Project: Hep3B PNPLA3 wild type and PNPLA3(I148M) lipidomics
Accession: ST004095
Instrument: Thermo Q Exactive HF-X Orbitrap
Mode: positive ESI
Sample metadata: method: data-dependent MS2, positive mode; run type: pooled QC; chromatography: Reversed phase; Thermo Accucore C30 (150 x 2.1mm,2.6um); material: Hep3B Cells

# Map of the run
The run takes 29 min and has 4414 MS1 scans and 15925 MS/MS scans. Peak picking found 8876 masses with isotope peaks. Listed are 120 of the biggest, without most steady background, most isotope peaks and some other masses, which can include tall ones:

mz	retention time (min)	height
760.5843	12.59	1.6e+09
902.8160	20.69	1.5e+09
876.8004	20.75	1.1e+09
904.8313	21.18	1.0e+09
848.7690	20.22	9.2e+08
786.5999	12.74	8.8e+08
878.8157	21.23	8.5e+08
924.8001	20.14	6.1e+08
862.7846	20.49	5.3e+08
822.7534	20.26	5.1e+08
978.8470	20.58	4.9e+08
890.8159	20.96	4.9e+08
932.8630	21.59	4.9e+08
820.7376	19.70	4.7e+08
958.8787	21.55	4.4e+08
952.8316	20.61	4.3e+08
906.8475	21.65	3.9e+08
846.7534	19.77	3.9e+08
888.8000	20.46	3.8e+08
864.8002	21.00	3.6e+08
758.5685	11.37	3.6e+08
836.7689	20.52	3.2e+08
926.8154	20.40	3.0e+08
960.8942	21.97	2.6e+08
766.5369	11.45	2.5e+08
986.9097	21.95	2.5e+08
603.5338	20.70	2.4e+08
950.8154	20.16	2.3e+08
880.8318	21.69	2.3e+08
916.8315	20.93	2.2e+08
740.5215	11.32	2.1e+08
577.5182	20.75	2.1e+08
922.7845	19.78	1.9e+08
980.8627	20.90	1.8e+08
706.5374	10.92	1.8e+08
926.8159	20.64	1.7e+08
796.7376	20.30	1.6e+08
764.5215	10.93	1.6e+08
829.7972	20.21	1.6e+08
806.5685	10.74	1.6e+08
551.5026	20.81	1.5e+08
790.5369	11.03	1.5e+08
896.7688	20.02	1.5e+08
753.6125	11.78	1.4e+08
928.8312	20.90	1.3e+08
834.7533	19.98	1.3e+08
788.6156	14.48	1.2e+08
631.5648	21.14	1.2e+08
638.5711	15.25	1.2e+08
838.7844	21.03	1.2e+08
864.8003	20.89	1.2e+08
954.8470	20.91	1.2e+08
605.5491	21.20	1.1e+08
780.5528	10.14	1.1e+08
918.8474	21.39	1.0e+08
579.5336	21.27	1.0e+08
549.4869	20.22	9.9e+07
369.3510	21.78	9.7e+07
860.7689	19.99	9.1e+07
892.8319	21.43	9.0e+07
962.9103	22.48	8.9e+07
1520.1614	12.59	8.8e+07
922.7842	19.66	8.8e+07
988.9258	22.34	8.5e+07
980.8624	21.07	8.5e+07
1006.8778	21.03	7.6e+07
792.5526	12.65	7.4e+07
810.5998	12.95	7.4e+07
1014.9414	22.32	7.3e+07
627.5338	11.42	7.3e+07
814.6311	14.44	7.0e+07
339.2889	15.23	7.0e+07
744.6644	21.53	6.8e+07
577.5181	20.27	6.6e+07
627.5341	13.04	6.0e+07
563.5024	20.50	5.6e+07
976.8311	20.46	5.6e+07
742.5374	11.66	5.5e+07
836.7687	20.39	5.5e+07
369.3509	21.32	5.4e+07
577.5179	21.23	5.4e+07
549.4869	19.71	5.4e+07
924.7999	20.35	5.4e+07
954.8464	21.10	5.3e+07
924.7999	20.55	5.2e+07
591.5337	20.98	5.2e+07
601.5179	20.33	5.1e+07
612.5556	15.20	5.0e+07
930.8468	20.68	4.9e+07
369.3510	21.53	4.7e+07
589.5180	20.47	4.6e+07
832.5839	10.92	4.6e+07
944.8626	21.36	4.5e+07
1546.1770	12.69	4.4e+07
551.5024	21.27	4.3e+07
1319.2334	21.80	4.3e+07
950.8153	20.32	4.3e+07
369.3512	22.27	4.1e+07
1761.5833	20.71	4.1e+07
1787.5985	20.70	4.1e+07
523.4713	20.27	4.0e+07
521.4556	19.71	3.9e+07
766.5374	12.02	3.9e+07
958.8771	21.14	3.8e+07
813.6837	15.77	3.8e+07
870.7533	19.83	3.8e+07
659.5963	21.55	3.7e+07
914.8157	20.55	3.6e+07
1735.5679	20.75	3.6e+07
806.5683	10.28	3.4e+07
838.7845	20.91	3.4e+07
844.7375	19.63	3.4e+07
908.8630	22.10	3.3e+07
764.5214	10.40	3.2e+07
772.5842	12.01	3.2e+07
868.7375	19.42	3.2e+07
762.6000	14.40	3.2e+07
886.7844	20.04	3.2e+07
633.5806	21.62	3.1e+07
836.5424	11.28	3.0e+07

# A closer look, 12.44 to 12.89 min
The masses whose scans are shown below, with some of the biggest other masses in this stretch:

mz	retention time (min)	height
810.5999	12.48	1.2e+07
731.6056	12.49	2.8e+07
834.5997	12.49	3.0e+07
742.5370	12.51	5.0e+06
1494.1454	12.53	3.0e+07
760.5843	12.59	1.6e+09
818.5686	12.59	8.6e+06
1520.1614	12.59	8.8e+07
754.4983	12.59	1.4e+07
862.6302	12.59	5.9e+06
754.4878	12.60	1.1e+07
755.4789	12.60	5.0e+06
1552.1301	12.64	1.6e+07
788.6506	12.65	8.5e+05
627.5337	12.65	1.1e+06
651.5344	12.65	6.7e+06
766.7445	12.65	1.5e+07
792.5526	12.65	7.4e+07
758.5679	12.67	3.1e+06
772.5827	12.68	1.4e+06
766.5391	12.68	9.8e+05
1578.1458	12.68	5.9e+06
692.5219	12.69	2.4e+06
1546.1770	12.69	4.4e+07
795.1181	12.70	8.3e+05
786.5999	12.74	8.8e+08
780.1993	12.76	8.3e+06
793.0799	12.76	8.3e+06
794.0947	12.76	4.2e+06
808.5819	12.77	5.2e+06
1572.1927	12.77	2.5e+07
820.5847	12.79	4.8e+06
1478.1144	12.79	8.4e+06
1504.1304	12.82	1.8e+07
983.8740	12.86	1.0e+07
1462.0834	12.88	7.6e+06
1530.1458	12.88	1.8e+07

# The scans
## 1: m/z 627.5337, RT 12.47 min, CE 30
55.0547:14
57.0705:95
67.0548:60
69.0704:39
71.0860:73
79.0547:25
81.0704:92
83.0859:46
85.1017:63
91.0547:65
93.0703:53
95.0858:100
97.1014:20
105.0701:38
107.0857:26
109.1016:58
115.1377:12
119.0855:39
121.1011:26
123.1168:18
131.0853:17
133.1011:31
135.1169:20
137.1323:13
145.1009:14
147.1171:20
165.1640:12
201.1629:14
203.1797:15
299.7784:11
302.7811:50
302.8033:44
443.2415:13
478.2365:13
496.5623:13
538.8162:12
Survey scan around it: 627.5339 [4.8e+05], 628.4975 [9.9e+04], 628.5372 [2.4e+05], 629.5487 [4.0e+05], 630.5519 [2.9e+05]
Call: Tentative composition C41H71O4+.
Fragment ions:
  55.0547 C4H7+
  57.0705 C4H9+
  67.0548 C5H7+
  69.0704 C5H9+
  71.0860 C5H11+
  79.0547 C6H7+
  81.0704 C6H9+
  83.0859 C6H11+
  85.1017 C6H13+
  91.0547 C7H7+
  93.0703 C7H9+
  95.0858 C7H11+
  97.1014 C7H13+
  105.0701 C8H9+
  107.0857 C8H11+
  109.1016 C8H13+
  119.0855 C9H11+
  121.1011 C9H13+
  123.1168 C9H15+
  131.0853 C10H11+
  133.1011 C10H13+
  135.1169 C10H15+
  137.1323 C10H17+
  145.1009 C11H13+
  147.1171 C11H15+
  165.1640 C12H21+
  203.1797 C15H23+

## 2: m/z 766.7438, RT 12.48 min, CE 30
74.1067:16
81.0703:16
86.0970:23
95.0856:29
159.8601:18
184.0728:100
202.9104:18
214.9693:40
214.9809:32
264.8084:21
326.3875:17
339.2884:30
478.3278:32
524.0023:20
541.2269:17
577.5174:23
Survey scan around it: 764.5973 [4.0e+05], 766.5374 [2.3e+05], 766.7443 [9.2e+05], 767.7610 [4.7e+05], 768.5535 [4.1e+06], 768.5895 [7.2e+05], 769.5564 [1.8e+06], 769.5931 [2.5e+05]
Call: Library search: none. No formula scored well.

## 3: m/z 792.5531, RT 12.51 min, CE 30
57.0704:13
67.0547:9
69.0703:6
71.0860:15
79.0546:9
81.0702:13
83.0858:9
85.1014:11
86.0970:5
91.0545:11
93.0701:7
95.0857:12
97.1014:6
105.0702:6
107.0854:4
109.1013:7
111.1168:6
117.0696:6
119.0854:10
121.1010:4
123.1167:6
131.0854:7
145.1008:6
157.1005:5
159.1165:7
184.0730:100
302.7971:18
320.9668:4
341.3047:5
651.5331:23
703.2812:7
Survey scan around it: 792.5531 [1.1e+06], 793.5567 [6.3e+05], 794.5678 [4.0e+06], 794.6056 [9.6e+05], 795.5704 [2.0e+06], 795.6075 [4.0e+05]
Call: Tentative composition C45H79NO8P+.
Fragment ions:
  57.0704 C4H9+
  67.0547 C5H7+
  69.0703 C5H9+
  71.0860 C5H11+
  79.0546 C6H7+
  81.0702 C6H9+
  83.0858 C6H11+
  85.1014 C6H13+
  86.0970 C5H12N+
  91.0545 C7H7+
  93.0701 C7H9+
  95.0857 C7H11+
  97.1014 C7H13+
  105.0702 C8H9+
  107.0854 C8H11+
  109.1013 C8H13+
  111.1168 C8H15+
  117.0696 C9H9+
  119.0854 C9H11+
  121.1010 C9H13+
  123.1167 C9H15+
  131.0854 C10H11+
  145.1008 C11H13+
  157.1005 C12H13+
  159.1165 C12H15+
  184.0730 C5H15NO4P+

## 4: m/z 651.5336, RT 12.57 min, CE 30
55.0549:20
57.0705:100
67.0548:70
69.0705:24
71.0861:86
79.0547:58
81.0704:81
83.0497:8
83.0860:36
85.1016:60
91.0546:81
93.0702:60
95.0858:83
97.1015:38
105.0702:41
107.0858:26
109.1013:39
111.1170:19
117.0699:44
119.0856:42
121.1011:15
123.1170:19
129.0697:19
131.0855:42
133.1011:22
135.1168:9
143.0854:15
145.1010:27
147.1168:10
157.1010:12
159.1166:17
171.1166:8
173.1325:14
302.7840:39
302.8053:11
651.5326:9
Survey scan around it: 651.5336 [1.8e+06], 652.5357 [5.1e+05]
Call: Tentative composition C43H71O4+.
Fragment ions:
  55.0549 C4H7+
  57.0705 C4H9+
  67.0548 C5H7+
  69.0705 C5H9+
  71.0861 C5H11+
  79.0547 C6H7+
  81.0704 C6H9+
  83.0497 C5H7O+
  83.0860 C6H11+
  85.1016 C6H13+
  91.0546 C7H7+
  93.0702 C7H9+
  95.0858 C7H11+
  97.1015 C7H13+
  105.0702 C8H9+
  107.0858 C8H11+
  109.1013 C8H13+
  111.1170 C8H15+
  117.0699 C9H9+
  119.0856 C9H11+
  121.1011 C9H13+
  123.1170 C9H15+
  129.0697 C10H9+
  131.0855 C10H11+
  133.1011 C10H13+
  135.1168 C10H15+
  143.0854 C11H11+
  145.1010 C11H13+
  147.1168 C11H15+
  157.1010 C12H13+
  159.1166 C12H15+
  171.1166 C13H15+
  173.1325 C13H17+
  651.5326 C43H71O4+ (precursor)

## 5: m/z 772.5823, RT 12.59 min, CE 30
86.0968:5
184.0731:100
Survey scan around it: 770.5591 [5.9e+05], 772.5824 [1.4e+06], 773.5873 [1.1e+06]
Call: C43H83NO8P+; most likely C43H82NO8P as [M+H]+. No structure assigned. Class: Glycerophospholipids.
Fragment ions:
  86.0968 C5H12N+
  184.0731 C5H15NO4P+

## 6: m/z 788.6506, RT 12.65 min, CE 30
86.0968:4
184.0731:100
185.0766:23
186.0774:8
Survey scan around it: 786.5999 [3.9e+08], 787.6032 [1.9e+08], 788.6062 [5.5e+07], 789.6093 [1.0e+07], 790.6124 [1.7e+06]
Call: C45H91NO7P+; most likely C45H90NO7P as [M+H]+. No structure assigned.
Fragment ions:
  86.0968 C5H12N+
  184.0731 C5H15NO4P+

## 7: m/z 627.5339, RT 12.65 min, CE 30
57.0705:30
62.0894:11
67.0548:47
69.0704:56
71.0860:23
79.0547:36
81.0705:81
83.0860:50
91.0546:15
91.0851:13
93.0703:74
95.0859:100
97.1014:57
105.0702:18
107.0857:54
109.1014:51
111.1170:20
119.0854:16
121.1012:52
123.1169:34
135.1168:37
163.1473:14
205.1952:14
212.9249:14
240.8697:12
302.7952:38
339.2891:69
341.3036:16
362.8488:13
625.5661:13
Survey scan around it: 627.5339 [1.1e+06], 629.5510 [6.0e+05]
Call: C41H71O4+; most likely C41H72O5 as [M+H-H2O]+. No structure assigned.
Fragment ions:
  57.0705 C4H9+
  67.0548 C5H7+
  69.0704 C5H9+
  71.0860 C5H11+
  79.0547 C6H7+
  81.0705 C6H9+
  83.0860 C6H11+
  91.0546 C7H7+
  93.0703 C7H9+
  95.0859 C7H11+
  97.1014 C7H13+
  105.0702 C8H9+
  107.0857 C8H11+
  109.1014 C8H13+
  111.1170 C8H15+
  119.0854 C9H11+
  121.1012 C9H13+
  123.1169 C9H15+
  135.1168 C10H15+
  205.1952 C15H25+
  339.2891 C21H39O3+

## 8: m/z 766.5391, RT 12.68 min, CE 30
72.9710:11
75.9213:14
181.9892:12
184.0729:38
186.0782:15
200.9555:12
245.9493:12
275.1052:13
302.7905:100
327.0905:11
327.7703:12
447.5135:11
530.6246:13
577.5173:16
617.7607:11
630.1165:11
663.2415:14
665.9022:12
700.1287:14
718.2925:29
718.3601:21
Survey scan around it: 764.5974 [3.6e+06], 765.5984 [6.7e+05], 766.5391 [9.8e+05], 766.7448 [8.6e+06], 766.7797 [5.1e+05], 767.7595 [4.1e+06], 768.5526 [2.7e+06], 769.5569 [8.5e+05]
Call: Tentative composition C43H77NO8P+. A better scan would help confirm this. Much of the strong signal is not assigned to this ion. The spectrum may be mixed.

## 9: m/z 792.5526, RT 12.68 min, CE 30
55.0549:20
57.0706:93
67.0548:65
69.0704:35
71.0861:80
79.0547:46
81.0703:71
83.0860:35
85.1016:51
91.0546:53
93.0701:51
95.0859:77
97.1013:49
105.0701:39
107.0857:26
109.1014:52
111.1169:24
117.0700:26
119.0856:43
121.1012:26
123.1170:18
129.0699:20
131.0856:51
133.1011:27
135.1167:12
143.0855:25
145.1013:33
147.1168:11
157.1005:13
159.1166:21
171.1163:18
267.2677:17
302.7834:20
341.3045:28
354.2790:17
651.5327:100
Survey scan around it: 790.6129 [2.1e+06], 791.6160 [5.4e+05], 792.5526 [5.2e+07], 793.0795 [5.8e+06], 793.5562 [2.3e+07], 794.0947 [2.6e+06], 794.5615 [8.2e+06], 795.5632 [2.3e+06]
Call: Level 3: PE 40:6 | C45H78NO8P | [M+H]+.
Fragment ions:
  55.0549 C4H7+
  57.0706 C4H9+
  67.0548 C5H7+
  69.0704 C5H9+
  71.0861 C5H11+
  79.0547 C6H7+
  81.0703 C6H9+
  83.0860 C6H11+
  85.1016 C6H13+
  91.0546 C7H7+
  93.0701 C7H9+
  95.0859 C7H11+
  97.1013 C7H13+
  105.0701 C8H9+
  107.0857 C8H11+
  109.1014 C8H13+
  111.1169 C8H15+
  117.0700 C9H9+
  119.0856 C9H11+
  121.1012 C9H13+
  123.1170 C9H15+
  129.0699 C10H9+
  131.0856 C10H11+
  133.1011 C10H13+
  135.1167 C10H15+
  143.0855 C11H11+
  145.1013 C11H13+
  147.1168 C11H15+
  159.1166 C12H15+
  171.1163 C13H15+
  354.2790 C24H36NO+

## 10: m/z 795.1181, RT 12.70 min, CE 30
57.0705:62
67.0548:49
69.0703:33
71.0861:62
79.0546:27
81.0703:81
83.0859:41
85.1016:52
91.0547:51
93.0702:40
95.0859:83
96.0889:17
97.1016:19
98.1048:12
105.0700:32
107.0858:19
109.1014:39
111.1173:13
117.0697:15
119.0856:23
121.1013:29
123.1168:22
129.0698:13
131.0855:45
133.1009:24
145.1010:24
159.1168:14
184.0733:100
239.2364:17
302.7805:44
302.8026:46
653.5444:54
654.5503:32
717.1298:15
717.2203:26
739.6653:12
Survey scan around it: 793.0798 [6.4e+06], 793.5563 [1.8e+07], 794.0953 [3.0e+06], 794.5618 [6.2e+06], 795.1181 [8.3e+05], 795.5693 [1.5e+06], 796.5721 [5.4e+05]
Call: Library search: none. No formula scored well. The spectrum may be mixed.

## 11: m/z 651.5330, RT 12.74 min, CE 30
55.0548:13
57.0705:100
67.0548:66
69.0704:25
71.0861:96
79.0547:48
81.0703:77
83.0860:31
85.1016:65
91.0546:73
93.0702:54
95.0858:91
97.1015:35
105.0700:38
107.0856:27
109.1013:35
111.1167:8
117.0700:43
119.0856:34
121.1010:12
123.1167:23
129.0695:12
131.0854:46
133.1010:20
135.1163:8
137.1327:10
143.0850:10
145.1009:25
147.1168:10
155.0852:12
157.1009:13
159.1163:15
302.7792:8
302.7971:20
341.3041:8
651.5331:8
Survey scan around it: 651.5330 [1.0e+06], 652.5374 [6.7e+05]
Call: Tentative composition C43H71O4+.
Fragment ions:
  55.0548 C4H7+
  57.0705 C4H9+
  67.0548 C5H7+
  69.0704 C5H9+
  71.0861 C5H11+
  79.0547 C6H7+
  81.0703 C6H9+
  83.0860 C6H11+
  85.1016 C6H13+
  91.0546 C7H7+
  93.0702 C7H9+
  95.0858 C7H11+
  97.1015 C7H13+
  105.0700 C8H9+
  107.0856 C8H11+
  109.1013 C8H13+
  111.1167 C8H15+
  117.0700 C9H9+
  119.0856 C9H11+
  121.1010 C9H13+
  123.1167 C9H15+
  129.0695 C10H9+
  131.0854 C10H11+
  133.1010 C10H13+
  135.1163 C10H15+
  137.1327 C10H17+
  143.0850 C11H11+
  145.1009 C11H13+
  147.1168 C11H15+
  155.0852 C12H11+
  157.1009 C12H13+
  159.1163 C12H15+
  651.5331 C43H71O4+ (precursor)

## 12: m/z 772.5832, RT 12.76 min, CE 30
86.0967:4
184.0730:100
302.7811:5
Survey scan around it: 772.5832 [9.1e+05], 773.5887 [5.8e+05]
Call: The ion is C43H83NO8P+.
Fragment ions:
  86.0967 C5H12N+
  184.0730 C5H15NO4P+

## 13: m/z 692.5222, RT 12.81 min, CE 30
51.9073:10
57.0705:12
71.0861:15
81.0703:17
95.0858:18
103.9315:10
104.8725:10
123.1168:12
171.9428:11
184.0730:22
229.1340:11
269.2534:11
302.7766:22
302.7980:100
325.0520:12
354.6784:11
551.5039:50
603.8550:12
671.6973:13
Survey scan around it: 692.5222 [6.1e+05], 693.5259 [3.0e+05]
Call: The ion is C37H75NO8P+. Much of the strong signal is not assigned to this ion.

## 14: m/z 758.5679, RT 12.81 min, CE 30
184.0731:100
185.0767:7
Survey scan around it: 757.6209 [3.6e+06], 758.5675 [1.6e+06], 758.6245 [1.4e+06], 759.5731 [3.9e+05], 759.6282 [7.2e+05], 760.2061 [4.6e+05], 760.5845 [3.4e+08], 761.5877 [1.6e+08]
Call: phosphatidylcholine; PC 34:2; C42H80NO8P; [M+H]+.
Fragment ions:
  184.0731 C5H15NO4P+

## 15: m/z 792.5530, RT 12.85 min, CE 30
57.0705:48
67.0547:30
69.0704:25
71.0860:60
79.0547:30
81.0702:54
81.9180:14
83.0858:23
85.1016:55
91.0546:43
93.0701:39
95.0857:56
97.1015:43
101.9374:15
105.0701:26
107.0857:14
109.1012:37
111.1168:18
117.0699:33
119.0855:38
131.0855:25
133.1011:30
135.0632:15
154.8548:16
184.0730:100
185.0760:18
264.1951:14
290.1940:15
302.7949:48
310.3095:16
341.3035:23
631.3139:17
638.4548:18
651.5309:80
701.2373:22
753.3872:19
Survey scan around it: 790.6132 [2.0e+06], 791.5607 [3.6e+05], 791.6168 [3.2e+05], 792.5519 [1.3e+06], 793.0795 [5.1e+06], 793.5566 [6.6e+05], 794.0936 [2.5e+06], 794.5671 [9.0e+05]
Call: The ion is C45H79NO8P+. Class: Glycerophospholipids.
Fragment ions:
  57.0705 C4H9+
  67.0547 C5H7+
  69.0704 C5H9+
  71.0860 C5H11+
  79.0547 C6H7+
  81.0702 C6H9+
  83.0858 C6H11+
  85.1016 C6H13+
  91.0546 C7H7+
  93.0701 C7H9+
  95.0857 C7H11+
  97.1015 C7H13+
  105.0701 C8H9+
  107.0857 C8H11+
  109.1012 C8H13+
  111.1168 C8H15+
  117.0699 C9H9+
  119.0855 C9H11+
  131.0855 C10H11+
  133.1011 C10H13+
  184.0730 C5H15NO4P+
  638.4548 C36H65NO6P+

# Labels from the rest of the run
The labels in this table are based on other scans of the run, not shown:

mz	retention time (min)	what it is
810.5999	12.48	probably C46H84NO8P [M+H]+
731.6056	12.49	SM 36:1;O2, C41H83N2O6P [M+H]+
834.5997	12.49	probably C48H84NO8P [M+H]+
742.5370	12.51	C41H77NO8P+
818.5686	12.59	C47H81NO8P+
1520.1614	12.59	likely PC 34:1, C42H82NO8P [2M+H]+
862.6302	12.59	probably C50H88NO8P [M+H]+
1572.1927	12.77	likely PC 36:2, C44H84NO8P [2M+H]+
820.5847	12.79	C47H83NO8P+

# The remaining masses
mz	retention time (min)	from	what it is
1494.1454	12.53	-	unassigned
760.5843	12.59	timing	probably [M+H]+ of the molecule that gives 1520.1614 (likely PC 34:1)
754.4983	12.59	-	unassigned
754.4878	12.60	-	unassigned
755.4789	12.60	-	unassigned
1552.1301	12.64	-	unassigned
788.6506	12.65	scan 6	probably C45H90NO7P [M+H]+
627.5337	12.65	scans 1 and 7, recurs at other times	probably C41H72O5 [M+H-H2O]+ (perhaps background, or a peak's tail)
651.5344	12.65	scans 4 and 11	tentatively C43H71O4+
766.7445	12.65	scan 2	unassigned
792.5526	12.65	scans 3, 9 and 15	PE 40:6, C45H78NO8P [M+H]+
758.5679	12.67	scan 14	PC 34:2, C42H80NO8P [M+H]+
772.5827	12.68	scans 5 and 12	probably C43H82NO8P [M+H]+
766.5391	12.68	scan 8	tentatively C43H77NO8P+ (the spectrum may be mixed)
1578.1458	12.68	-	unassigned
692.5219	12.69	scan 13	probably C37H75NO8P+ (the spectrum may be mixed)
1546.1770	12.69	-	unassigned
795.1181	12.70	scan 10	unassigned
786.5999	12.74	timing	probably [M+H]+ of the molecule that gives 1572.1927 (likely PC 36:2)
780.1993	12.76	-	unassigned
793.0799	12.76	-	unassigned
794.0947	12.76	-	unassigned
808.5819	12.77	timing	probably [M+Na]+ of the molecule that gives 1572.1927 (likely PC 36:2)
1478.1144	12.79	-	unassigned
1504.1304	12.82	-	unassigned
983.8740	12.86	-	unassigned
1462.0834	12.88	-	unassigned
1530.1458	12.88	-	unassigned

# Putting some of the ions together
- At 12.59 min, 2 masses probably come from one molecule, likely PC 34:1 (C42H82NO8P): 1520.1614 [2M+H]+ and 760.5843 [M+H]+.
- At 12.77 min, 3 masses probably come from one molecule, likely PC 36:2 (C44H84NO8P): 1572.1927 [2M+H]+, 786.5999 [M+H]+ and 808.5819 [M+Na]+.